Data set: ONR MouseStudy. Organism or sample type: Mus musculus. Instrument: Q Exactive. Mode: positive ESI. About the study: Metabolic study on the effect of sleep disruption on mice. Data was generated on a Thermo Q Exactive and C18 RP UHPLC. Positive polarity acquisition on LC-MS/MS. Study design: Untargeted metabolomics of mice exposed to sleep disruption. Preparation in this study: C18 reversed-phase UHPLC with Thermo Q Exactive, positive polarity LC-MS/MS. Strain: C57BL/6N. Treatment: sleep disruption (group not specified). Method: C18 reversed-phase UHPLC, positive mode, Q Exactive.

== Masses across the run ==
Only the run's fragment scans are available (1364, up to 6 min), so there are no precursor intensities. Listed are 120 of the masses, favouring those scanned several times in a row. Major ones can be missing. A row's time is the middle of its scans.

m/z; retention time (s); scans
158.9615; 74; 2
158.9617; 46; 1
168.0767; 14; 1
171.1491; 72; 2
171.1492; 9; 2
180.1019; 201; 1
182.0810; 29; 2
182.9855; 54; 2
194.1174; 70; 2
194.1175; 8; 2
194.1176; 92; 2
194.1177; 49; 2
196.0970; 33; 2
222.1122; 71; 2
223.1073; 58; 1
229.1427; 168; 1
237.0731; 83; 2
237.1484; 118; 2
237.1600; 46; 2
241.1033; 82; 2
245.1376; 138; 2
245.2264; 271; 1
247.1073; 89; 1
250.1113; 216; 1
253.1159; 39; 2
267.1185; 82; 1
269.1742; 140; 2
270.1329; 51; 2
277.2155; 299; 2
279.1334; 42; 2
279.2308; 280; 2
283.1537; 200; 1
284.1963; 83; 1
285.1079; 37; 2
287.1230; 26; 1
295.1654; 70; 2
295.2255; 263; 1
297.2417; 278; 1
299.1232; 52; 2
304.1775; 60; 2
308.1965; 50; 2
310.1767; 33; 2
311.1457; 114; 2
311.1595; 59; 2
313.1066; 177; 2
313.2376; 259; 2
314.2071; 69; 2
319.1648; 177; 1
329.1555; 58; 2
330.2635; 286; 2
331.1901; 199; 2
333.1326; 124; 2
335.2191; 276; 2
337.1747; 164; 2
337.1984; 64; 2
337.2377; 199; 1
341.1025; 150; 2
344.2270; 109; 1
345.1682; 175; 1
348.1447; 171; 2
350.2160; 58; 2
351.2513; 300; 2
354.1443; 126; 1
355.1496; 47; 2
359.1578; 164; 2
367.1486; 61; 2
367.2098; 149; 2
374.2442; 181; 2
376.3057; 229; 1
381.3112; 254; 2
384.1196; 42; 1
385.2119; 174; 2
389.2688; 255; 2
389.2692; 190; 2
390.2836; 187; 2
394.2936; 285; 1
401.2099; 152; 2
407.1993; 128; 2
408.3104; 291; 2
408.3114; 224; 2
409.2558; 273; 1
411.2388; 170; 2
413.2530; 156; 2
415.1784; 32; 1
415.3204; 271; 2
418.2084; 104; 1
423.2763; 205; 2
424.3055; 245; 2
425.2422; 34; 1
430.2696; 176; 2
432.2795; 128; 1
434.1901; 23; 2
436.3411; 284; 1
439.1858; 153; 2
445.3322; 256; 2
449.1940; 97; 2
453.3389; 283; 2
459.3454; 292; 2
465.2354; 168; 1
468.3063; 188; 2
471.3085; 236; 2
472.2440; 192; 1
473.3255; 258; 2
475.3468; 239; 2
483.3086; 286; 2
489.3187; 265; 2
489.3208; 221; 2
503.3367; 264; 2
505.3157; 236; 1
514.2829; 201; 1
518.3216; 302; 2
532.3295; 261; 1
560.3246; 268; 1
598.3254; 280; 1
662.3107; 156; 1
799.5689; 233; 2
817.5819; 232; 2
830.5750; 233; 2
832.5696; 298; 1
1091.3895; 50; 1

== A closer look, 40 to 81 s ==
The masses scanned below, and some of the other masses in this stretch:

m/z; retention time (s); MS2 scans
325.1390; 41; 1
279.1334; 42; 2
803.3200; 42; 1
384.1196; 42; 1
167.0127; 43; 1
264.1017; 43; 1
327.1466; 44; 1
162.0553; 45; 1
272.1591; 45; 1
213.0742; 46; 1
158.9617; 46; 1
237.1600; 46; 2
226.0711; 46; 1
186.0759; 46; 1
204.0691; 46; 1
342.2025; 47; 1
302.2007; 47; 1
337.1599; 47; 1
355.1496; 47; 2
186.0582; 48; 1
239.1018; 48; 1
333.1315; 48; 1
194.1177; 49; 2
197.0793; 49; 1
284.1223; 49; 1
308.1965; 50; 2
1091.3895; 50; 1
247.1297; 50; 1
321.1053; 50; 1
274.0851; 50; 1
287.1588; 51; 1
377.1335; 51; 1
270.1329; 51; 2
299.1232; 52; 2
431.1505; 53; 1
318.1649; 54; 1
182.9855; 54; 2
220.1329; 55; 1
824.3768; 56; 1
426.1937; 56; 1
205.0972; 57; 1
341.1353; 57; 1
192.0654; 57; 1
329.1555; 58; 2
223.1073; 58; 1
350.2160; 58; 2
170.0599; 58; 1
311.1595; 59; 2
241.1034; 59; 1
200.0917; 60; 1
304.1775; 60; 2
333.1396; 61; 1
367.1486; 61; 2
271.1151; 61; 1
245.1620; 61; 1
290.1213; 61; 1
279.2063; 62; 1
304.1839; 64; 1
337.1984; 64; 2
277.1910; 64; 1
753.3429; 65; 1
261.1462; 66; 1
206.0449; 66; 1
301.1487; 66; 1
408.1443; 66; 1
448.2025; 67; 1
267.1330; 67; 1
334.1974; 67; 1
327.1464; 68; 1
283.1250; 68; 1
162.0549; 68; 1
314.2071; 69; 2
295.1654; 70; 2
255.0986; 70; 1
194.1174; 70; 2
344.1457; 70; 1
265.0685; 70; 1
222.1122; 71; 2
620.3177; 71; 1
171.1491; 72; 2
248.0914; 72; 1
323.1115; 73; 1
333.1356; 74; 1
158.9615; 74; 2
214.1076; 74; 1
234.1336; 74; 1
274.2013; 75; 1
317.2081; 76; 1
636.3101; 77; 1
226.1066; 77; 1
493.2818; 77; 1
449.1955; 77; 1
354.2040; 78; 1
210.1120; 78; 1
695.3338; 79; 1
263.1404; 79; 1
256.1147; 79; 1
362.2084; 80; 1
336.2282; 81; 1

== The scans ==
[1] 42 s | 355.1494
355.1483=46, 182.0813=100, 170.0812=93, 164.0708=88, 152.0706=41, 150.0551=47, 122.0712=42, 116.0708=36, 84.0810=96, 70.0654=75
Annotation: Tentative composition C16H23N2O7+. A better scan would help confirm this.
Fragment ions: 355.1483 = precursor; 182.0813 = C9H12NO3+; 170.0812 = C8H12NO3+; 164.0708 = C9H10NO2+; 152.0706 = C8H10NO2+; 150.0551 = C8H8NO2+; 116.0708 = C5H10NO2+; 84.0810 = C5H10N+; 70.0654 = C4H8N+

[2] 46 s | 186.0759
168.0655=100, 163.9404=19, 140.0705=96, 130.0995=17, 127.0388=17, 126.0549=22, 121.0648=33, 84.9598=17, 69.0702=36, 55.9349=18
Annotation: C8H12NO4+; most likely C8H11NO4 as [M+H]+. No structure assigned.
Fragment ions: 168.0655 = C8H10NO3+ (H2O lost); 140.0705 = C7H10NO2+ (CH2O2 lost); 127.0388 = C6H7O3+ (C2H5NO lost); 126.0549 = C6H8NO2+ (C2H4O2 lost); 69.0702 = C5H9+

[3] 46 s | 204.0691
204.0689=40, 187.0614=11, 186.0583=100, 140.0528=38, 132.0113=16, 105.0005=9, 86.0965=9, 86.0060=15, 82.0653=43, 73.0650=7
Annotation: C8H14NO3S+; most likely C8H13NO3S as [M+H]+. No structure assigned. Likely class: Carboxylic acids and derivatives.
Fragment ions: 204.0689 = precursor; 186.0583 = C8H12NO2S+ (H2O lost); 140.0528 = C7H10NS+ (CH2O2 + H2O lost); 132.0113 = C4H6NO2S+ (C4H8O lost); 105.0005 = C3H5O2S+ (C5H9NO lost); 86.0965 = C5H12N+; 86.0060 = C3H4NS+; 82.0653 = C5H8N+; 73.0650 = C4H9O+

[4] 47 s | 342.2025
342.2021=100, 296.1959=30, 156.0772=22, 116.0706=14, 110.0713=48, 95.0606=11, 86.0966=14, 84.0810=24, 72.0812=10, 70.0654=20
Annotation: C16H28N3O5+; most likely C16H27N3O5 as [M+H]+. No structure assigned. A better scan would help confirm this.
Candidates for C16H27N3O5 [M+H]+, with the chance of each: CCC(C)C(NC(=O)C1CC(O)CN1C(=O)C1CCCN1)C(=O)O (in silico) (0.06); CC(C)CC(NC(=O)C1CC(O)CN1C(=O)C1CCCN1)C(=O)O (in silico) (0.04); something else (0.90)
Fragment ions: 342.2021 = precursor; 296.1959 = C15H26N3O3+ (CH2O2 lost); 156.0772 = C6H10N3O2+; 116.0706 = C5H10NO2+; 110.0713 = C5H8N3+; 95.0606 = C5H7N2+; 86.0966 = C5H12N+; 84.0810 = C5H10N+; 72.0812 = C4H10N+; 70.0654 = C4H8N+

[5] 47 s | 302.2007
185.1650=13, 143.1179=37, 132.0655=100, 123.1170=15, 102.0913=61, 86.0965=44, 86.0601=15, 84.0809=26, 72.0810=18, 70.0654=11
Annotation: Fragments with one fitting formula: 123.1170 C9H15+, 86.0965 C5H12N+, 86.0601 C4H8NO+, 84.0809 C5H10N+, 72.0810 C4H10N+, 70.0654 C4H8N+. Commonly read as 86.0965 (leucine or isoleucine immonium), 84.0809 (lysine or pipecolate immonium), though other structures fit.

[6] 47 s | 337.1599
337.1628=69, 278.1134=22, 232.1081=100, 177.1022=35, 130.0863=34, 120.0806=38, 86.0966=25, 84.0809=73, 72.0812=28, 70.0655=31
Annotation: Fragments with one fitting formula: 120.0806 C8H10N+, 86.0966 C5H12N+, 84.0809 C5H10N+, 72.0812 C4H10N+, 70.0655 C4H8N+. Commonly read as 120.0806 (phenylalanine immonium), 86.0966 (leucine or isoleucine immonium), 84.0809 (lysine or pipecolate immonium), though other structures fit.

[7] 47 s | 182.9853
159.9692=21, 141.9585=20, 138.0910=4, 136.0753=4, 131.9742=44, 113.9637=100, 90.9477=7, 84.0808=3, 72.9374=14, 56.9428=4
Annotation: Reads as inorganic or metal-containing ion.

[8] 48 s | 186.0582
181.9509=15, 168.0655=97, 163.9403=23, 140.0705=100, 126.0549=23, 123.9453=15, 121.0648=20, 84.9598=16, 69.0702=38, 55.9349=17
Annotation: The ion is C8H12NO2S+. Another ion of the same compound would help confirm this. Some main peaks are unassigned, so the spectrum may be mixed.

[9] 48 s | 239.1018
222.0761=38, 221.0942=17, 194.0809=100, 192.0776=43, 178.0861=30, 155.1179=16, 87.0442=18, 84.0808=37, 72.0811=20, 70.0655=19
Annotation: The ion is C11H15N2O4+.
Fragment ions: 222.0761 = C11H12NO4+ (NH3 lost); 194.0809 = C10H12NO3+ (CH3NO lost); 178.0861 = C10H12NO2+ (CH3NO2 lost); 155.1179 = C8H15N2O+ (C3O3 lost); 87.0442 = C4H7O2+; 84.0808 = C5H10N+; 72.0811 = C4H10N+; 70.0655 = C4H8N+

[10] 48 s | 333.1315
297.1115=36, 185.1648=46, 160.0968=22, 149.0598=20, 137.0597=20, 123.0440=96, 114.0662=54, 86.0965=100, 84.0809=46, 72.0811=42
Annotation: Mass differences fit 2 H2O to 297.1115. Fragments with one fitting formula: 86.0965 C5H12N+, 84.0809 C5H10N+, 72.0811 C4H10N+. Commonly read as 86.0965 (leucine or isoleucine immonium), 84.0809 (lysine or pipecolate immonium), though other structures fit.

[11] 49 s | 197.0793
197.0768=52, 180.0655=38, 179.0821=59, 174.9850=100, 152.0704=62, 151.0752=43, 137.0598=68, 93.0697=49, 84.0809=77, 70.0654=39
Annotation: Mass differences fit CH2O2 to 151.0752. Fragments with one fitting formula: 93.0697 C7H9+.

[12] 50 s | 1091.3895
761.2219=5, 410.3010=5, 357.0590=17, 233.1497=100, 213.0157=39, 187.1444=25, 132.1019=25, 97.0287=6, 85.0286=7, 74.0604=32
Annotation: Fragments with one fitting formula: 97.0287 C5H5O2+, 85.0286 C4H5O2+, 74.0604 C3H8NO+.

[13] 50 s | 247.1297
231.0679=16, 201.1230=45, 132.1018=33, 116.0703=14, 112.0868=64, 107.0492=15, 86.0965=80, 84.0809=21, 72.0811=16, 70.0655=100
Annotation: C10H19N2O5+; most likely C10H18N2O5 as [M+H]+. No structure assigned. Likely class: Carboxylic acids and derivatives.
Fragment ions: 201.1230 = C9H17N2O3+ (CH2O2 lost); 132.1018 = C6H14NO2+; 116.0703 = C5H10NO2+; 107.0492 = C7H7O+; 86.0965 = C5H12N+; 84.0809 = C5H10N+; 72.0811 = C4H10N+; 70.0655 = C4H8N+

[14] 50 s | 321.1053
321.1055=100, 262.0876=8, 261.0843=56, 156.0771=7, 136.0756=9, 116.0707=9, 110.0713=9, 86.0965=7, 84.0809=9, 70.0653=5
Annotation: Tentative composition C13H18N2NaO6+. Another ion of the same compound would help confirm this.
Fragment ions: 321.1055 = precursor; 261.0843 = C11H14N2NaO4+ (C2H4O2 lost); 136.0756 = C8H10NO+; 116.0707 = C5H10NO2+; 86.0965 = C5H12N+; 84.0809 = C5H10N+; 70.0653 = C4H8N+

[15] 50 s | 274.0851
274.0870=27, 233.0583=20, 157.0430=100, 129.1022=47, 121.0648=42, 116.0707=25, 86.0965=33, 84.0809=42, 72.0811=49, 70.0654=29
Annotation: Tentative composition C18H12NO2+. A better scan would help confirm this.

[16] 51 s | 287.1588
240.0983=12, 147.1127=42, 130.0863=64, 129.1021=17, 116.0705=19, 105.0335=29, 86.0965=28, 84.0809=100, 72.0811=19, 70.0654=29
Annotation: C13H23N2O5+; most likely C13H22N2O5 as [M+H]+. No structure assigned. Likely class: Carboxylic acids and derivatives.
Fragment ions: 240.0983 = C12H16O5+•; 147.1127 = C6H15N2O2+; 130.0863 = C6H12NO2+; 129.1021 = C6H13N2O+; 116.0705 = C5H10NO2+; 105.0335 = C7H5O+; 86.0965 = C5H12N+; 84.0809 = C5H10N+; 72.0811 = C4H10N+; 70.0654 = C4H8N+

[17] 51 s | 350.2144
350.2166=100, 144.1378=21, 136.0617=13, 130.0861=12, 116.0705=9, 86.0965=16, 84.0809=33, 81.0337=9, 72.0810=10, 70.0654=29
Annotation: Candidate ion formulas, none certain: C20H32NO2S+, score 0.14. Fragments with one fitting formula: 116.0705 C5H10NO2+, 86.0965 C5H12N+, 84.0809 C5H10N+, 81.0337 C5H5O+, 72.0810 C4H10N+, 70.0654 C4H8N+. Commonly read as 86.0965 (leucine or isoleucine immonium), 84.0809 (lysine or pipecolate immonium), 70.0654 (proline immonium), though other structures fit.

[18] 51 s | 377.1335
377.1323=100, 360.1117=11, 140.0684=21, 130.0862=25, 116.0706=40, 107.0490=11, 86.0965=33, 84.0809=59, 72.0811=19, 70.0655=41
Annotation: Tentative composition C16H22N2NaO7+. Another ion of the same compound would help confirm this.
Fragment ions: 377.1323 = precursor; 140.0684 = C5H11NNaO2+; 130.0862 = C6H12NO2+; 116.0706 = C5H10NO2+; 107.0490 = C7H7O+; 86.0965 = C5H12N+; 84.0809 = C5H10N+; 72.0811 = C4H10N+; 70.0655 = C4H8N+

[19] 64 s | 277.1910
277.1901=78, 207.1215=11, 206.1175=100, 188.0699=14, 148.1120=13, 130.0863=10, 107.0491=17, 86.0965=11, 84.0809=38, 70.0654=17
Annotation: Tentative composition C16H25N2O2+.
Fragment ions: 277.1901 = precursor; 206.1175 = C12H16NO2+ (C4H9N lost); 148.1120 = C10H14N+; 130.0863 = C6H12NO2+; 107.0491 = C7H7O+; 86.0965 = C5H12N+; 84.0809 = C5H10N+; 70.0654 = C4H8N+

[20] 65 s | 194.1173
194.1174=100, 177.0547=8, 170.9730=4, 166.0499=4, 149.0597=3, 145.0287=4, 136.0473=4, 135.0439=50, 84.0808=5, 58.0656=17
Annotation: C11H16NO2+; most likely C11H15NO2 as [M+H]+. No structure assigned.
Fragment ions: 194.1174 = precursor; 149.0597 = C9H9O2+ (C2H7N lost); 135.0439 = C8H7O2+ (C3H9N lost); 84.0808 = C5H10N+; 58.0656 = C3H8N+

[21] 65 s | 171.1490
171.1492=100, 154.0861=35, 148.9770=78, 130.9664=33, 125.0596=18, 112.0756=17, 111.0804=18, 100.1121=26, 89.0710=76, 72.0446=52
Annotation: Tentative composition C9H19N2O+.

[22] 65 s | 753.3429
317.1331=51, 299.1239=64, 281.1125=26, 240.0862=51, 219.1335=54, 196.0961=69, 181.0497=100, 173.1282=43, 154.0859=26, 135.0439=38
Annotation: Unknown.

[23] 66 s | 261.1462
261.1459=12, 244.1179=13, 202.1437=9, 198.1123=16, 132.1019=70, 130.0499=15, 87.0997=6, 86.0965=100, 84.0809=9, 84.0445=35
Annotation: [M+H]+ of C11H20N2O5; a weak lead is gamma-Glutamylleucine, CC(C)CC(NC(=O)CCC(N)C(=O)O)C(=O)O or something close to it.
Candidates for C11H20N2O5 [M+H]+, with the chance of each: gamma-Glutamylleucine, CC(C)CC(NC(=O)CCC(N)C(=O)O)C(=O)O (0.37); gamma-Glu-Ile, CCC(C)C(NC(=O)CCC(N)C(=O)O)C(=O)O (0.11); 2-[[(4S)-4-amino-4-carboxybutanoyl]amino]hexanoic acid, CCCCC(NC(=O)CCC(N)C(=O)O)C(=O)O (0.03); something else (0.49)
Fragment ions: 261.1459 = precursor; 244.1179 = C11H18NO5+ (NH3 lost); 202.1437 = C10H20NO3+ (CHNO2 lost); 198.1123 = C10H16NO3+ (CH5NO2 lost); 132.1019 = C6H14NO2+; 130.0499 = C5H8NO3+; 86.0965 = C5H12N+; 84.0809 = C5H10N+; 84.0445 = C4H6NO+

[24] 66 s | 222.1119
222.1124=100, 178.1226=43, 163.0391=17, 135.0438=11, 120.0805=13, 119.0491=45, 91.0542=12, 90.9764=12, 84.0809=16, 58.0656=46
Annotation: Tentative composition C12H16NO3+.
Fragment ions: 222.1124 = precursor; 178.1226 = C11H16NO+ (CO2 lost); 163.0391 = C9H7O3+ (C3H9N lost); 135.0438 = C8H7O2+ (C4H9NO lost); 120.0805 = C8H10N+; 119.0491 = C8H7O+; 91.0542 = C7H7+; 84.0809 = C5H10N+; 58.0656 = C3H8N+

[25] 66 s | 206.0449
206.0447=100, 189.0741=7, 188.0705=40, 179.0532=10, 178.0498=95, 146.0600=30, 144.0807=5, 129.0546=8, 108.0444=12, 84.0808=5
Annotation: Likely xanthurenic acid, O=C(O)c1cc(O)c2cccc(O)c2n1 (C10H7NO4, [M+H]+). Likely class: Quinolines and derivatives.
Candidates for C10H7NO4 [M+H]+, with the chance of each: xanthurenic acid, O=C(O)c1cc(O)c2cccc(O)c2n1 (0.74); something else (0.26)
Fragment ions: 206.0447 = precursor; 178.0498 = C9H8NO3+ (CO lost); 108.0444 = C6H6NO+ (C4H2O3 lost)

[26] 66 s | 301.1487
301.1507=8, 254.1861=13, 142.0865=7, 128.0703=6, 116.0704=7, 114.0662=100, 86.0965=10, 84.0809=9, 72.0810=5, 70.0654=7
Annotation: C12H21N4O5+; most likely C12H20N4O5 as [M+H]+. No structure assigned.
Fragment ions: 301.1507 = precursor; 142.0865 = C7H12NO2+; 128.0703 = C6H10NO2+; 114.0662 = C4H8N3O+; 86.0965 = C5H12N+; 84.0809 = C5H10N+; 72.0810 = C4H10N+; 70.0654 = C4H8N+

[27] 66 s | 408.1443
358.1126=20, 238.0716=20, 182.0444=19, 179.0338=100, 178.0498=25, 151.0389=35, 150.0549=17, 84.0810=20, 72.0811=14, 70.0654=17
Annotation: Fragments with one fitting formula: 84.0810 C5H10N+, 72.0811 C4H10N+, 70.0654 C4H8N+. Commonly read as 84.0810 (lysine or pipecolate immonium), 70.0654 (proline immonium), though other structures fit.

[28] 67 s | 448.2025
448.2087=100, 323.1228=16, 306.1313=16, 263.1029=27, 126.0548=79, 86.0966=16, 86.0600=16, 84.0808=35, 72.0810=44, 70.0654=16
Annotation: Fragments with one fitting formula: 86.0966 C5H12N+, 86.0600 C4H8NO+, 84.0808 C5H10N+, 72.0810 C4H10N+, 70.0654 C4H8N+. Commonly read as 86.0966 (leucine or isoleucine immonium), 84.0808 (lysine or pipecolate immonium), 70.0654 (proline immonium), though other structures fit.

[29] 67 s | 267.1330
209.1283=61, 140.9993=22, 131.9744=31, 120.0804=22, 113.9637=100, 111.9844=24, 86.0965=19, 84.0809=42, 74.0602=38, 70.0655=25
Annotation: C13H19N2O4+; most likely C13H18N2O4 as [M+H]+. No structure assigned. A better scan would help confirm this.
Fragment ions: 209.1283 = C11H17N2O2+ (C2H2O2 lost); 120.0804 = C8H10N+; 86.0965 = C5H12N+; 84.0809 = C5H10N+; 74.0602 = C3H8NO+; 70.0655 = C4H8N+

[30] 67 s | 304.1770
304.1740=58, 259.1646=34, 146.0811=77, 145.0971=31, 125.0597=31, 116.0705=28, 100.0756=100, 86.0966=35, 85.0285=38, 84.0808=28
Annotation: Tentatively the lipid CAR 7:1;O2 (C14H25NO6, [M+H]+).
Fragment ions: 304.1740 = precursor; 146.0811 = C6H12NO3+; 125.0597 = C7H9O2+; 116.0705 = C5H10NO2+; 100.0756 = C5H10NO+; 86.0966 = C5H12N+; 85.0285 = C4H5O2+; 84.0808 = C5H10N+

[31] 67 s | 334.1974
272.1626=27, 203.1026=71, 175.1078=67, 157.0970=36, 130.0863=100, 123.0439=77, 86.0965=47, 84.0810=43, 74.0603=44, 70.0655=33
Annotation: [M+H]+ of C14H27N3O6; a weak lead is Thr-Thr-Leu, CC(C)CC(NC(=O)C(NC(=O)C(N)C(C)O)C(C)O)C(=O)O or something close to it.
Candidates for C14H27N3O6 [M+H]+, with the chance of each: Thr-Thr-Leu, CC(C)CC(NC(=O)C(NC(=O)C(N)C(C)O)C(C)O)C(=O)O (0.15); Thr-Thr-Ile, CCC(C)C(NC(=O)C(NC(=O)C(N)C(C)O)C(C)O)C(=O)O (0.11); something else (0.74)
Fragment ions: 203.1026 = C8H15N2O4+; 175.1078 = C7H15N2O3+; 157.0970 = C7H13N2O2+; 130.0863 = C6H12NO2+; 123.0439 = C7H7O2+; 86.0965 = C5H12N+; 84.0810 = C5H10N+; 74.0603 = C3H8NO+; 70.0655 = C4H8N+

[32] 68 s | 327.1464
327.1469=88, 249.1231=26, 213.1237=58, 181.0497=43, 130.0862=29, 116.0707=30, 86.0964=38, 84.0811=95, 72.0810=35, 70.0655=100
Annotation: Candidate ion formulas, none certain: C15H24N2O4P+, score 0.19. Fragments with one fitting formula: 116.0707 C5H10NO2+, 86.0964 C5H12N+, 84.0811 C5H10N+, 72.0810 C4H10N+, 70.0655 C4H8N+. Commonly read as 86.0964 (leucine or isoleucine immonium), 84.0811 (lysine or pipecolate immonium), 70.0655 (proline immonium), though other structures fit.

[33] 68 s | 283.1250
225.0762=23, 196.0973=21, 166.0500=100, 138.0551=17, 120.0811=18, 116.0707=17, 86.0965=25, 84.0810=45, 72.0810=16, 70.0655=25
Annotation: Fragments with one fitting formula: 120.0811 C8H10N+, 116.0707 C5H10NO2+, 86.0965 C5H12N+, 84.0810 C5H10N+, 72.0810 C4H10N+, 70.0655 C4H8N+. Commonly read as 120.0811 (phenylalanine immonium), 86.0965 (leucine or isoleucine immonium), 84.0810 (lysine or pipecolate immonium), though other structures fit.

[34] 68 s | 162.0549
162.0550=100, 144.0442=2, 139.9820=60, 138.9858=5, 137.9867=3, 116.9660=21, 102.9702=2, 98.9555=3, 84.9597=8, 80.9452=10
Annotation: Reads as magnesium adduct ion (MgC3H12N3OS+).

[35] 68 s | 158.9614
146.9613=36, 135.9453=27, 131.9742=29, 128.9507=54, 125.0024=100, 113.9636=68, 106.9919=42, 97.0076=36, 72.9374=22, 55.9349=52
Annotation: Reads as salt cluster ion.

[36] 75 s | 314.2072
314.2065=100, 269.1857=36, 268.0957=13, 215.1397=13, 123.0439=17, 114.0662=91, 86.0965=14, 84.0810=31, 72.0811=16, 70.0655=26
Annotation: C15H28N3O4+; most likely C15H27N3O4 as [M+H]+. No structure assigned.
Candidates for C15H27N3O4 [M+H]+, with the chance of each: Val-Val-Pro, CC(C)C(N)C(=O)NC(C(=O)N1CCCC1C(=O)O)C(C)C (0.46); something else (0.54)
Fragment ions: 314.2065 = precursor; 269.1857 = C14H25N2O3+ (CH3NO lost); 215.1397 = C10H19N2O3+ (C5H9NO lost); 123.0439 = C7H7O2+; 114.0662 = C4H8N3O+; 86.0965 = C5H12N+; 84.0810 = C5H10N+; 72.0811 = C4H10N+; 70.0655 = C4H8N+

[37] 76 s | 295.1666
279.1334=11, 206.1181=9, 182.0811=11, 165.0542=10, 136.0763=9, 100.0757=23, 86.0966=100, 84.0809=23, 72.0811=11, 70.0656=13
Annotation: [M+H]+ of C15H22N2O4; probably H-Leu-Tyr-OH, CC(C)CC(N)C(=O)NC(Cc1ccc(O)cc1)C(=O)O or a near isomer. Likely class: Carboxylic acids and derivatives.
Candidates for C15H22N2O4 [M+H]+, with the chance of each: H-Leu-Tyr-OH, CC(C)CC(N)C(=O)NC(Cc1ccc(O)cc1)C(=O)O (0.31); Ile-Tyr, CCC(C)C(N)C(=O)NC(Cc1ccc(O)cc1)C(=O)O (0.09); something else (0.60)
Fragment ions: 279.1334 = C14H19N2O4+ (CH4 lost); 206.1181 = C12H16NO2+ (C3H7NO2 lost); 182.0811 = C9H12NO3+; 165.0542 = C9H9O3+; 136.0763 = C8H10NO+; 100.0757 = C5H10NO+; 86.0966 = C5H12N+; 84.0809 = C5H10N+; 72.0811 = C4H10N+; 70.0656 = C4H8N+

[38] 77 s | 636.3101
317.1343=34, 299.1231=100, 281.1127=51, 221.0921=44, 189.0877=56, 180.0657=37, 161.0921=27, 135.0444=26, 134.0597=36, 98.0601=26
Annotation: Fragments with one fitting formula: 161.0921 C6H13N2O3+.

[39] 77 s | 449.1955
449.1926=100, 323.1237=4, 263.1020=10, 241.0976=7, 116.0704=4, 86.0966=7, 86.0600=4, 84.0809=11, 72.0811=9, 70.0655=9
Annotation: Fragments with one fitting formula: 116.0704 C5H10NO2+, 86.0966 C5H12N+, 86.0600 C4H8NO+, 84.0809 C5H10N+, 72.0811 C4H10N+, 70.0655 C4H8N+. Commonly read as 86.0966 (leucine or isoleucine immonium), 84.0809 (lysine or pipecolate immonium), 70.0655 (proline immonium), though other structures fit.

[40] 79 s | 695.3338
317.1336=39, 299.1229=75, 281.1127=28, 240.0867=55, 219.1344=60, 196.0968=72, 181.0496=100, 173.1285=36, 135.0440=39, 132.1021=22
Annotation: Fragments with one fitting formula: 132.1021 C6H14NO2+.

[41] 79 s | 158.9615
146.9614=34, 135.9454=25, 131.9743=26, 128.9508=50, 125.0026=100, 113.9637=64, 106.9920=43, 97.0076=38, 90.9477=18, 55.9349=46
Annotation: Reads as salt cluster ion.

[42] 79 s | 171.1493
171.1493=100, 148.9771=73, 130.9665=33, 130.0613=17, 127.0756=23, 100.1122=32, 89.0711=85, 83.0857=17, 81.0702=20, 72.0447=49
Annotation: C9H19N2O+; most likely C9H18N2O as [M+H]+. No structure assigned.
Fragment ions: 171.1493 = precursor; 100.1122 = C6H14N+ (C3H5NO lost); 89.0711 = C3H9N2O+ (C6H10 lost); 83.0857 = C6H11+ (C3H8N2O lost); 81.0702 = C6H9+ (C3H10N2O lost); 72.0447 = C3H6NO+ (C6H13N lost)

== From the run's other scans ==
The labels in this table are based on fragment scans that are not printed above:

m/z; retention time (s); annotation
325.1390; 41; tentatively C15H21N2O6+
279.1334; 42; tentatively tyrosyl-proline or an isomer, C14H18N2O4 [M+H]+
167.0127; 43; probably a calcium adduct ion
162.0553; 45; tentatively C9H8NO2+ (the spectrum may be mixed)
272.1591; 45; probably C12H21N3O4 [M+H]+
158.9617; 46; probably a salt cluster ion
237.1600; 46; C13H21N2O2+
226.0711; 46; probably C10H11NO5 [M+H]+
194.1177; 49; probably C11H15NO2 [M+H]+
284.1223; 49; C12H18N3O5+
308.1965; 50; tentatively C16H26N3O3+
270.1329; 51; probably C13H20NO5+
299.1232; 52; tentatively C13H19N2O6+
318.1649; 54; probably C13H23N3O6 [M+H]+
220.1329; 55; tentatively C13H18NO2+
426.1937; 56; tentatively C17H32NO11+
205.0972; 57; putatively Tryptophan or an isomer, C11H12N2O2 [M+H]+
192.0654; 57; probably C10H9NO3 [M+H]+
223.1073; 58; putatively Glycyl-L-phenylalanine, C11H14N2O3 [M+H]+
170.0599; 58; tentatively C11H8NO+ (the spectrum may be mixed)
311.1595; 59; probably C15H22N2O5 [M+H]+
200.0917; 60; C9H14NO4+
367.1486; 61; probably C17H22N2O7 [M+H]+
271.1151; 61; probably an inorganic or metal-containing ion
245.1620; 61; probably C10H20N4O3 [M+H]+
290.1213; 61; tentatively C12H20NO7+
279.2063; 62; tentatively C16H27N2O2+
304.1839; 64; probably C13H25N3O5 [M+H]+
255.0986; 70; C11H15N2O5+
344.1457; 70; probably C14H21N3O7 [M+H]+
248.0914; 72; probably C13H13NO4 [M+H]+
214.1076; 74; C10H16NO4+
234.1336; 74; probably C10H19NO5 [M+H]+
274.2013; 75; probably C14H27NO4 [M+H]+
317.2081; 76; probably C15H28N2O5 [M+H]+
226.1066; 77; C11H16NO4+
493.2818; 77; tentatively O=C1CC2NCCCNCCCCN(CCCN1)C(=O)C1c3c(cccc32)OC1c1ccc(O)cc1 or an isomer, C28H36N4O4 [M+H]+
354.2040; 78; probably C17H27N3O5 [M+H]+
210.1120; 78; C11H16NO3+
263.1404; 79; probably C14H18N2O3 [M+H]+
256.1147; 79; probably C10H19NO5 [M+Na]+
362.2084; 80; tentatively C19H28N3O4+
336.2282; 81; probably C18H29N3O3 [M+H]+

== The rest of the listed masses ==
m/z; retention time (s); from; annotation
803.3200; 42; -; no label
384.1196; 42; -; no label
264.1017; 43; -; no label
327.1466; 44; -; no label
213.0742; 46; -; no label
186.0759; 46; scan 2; probably C8H11NO4 [M+H]+
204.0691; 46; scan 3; probably C8H13NO3S [M+H]+
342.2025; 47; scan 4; probably C16H27N3O5 [M+H]+
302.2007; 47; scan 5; no label
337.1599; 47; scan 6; no label
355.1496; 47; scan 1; tentatively C16H23N2O7+
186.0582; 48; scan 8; probably C8H12NO2S+ (the spectrum may be mixed)
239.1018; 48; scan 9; C11H15N2O4+
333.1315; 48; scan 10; no label
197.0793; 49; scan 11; no label
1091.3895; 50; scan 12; no label
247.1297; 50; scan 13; probably C10H18N2O5 [M+H]+
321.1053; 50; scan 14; tentatively C13H18N2NaO6+
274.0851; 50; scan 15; tentatively C18H12NO2+
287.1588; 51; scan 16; probably C13H22N2O5 [M+H]+
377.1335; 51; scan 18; tentatively C16H22N2NaO7+
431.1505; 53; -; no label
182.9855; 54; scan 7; probably an inorganic or metal-containing ion
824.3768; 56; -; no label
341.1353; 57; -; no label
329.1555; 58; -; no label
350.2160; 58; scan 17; no label
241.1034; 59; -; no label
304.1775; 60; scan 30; tentatively CAR 7:1;O2, C14H25NO6 [M+H]+
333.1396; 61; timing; probably [M+Na]+ of the molecule that gives 311.1595 (C15H22N2O5)
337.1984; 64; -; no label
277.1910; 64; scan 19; tentatively C16H25N2O2+
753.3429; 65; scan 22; no label
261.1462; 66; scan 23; tentatively gamma-Glutamylleucine or an isomer, C11H20N2O5 [M+H]+
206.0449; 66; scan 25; likely xanthurenic acid, C10H7NO4 [M+H]+
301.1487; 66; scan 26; probably C12H20N4O5 [M+H]+
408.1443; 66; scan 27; no label
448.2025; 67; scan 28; no label
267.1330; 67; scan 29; probably C13H18N2O4 [M+H]+
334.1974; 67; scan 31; tentatively Thr-Thr-Leu or an isomer, C14H27N3O6 [M+H]+
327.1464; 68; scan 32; no label
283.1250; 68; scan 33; no label
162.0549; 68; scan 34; probably a magnesium adduct ion
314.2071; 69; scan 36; probably C15H27N3O4 [M+H]+
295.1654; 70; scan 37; likely H-Leu-Tyr-OH or an isomer, C15H22N2O4 [M+H]+
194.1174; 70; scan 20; probably C11H15NO2 [M+H]+
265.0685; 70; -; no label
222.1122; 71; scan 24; tentatively C12H16NO3+
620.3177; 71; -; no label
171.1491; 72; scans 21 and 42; probably C9H18N2O [M+H]+
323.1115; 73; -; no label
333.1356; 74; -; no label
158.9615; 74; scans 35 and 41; probably a salt cluster ion
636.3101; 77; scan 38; no label
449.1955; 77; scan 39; no label
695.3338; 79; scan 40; no label

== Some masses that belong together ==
- At 59 s, 2 masses probably come from one molecule, C15H22N2O5: 311.1595 [M+H]+ and 333.1396 [M+Na]+.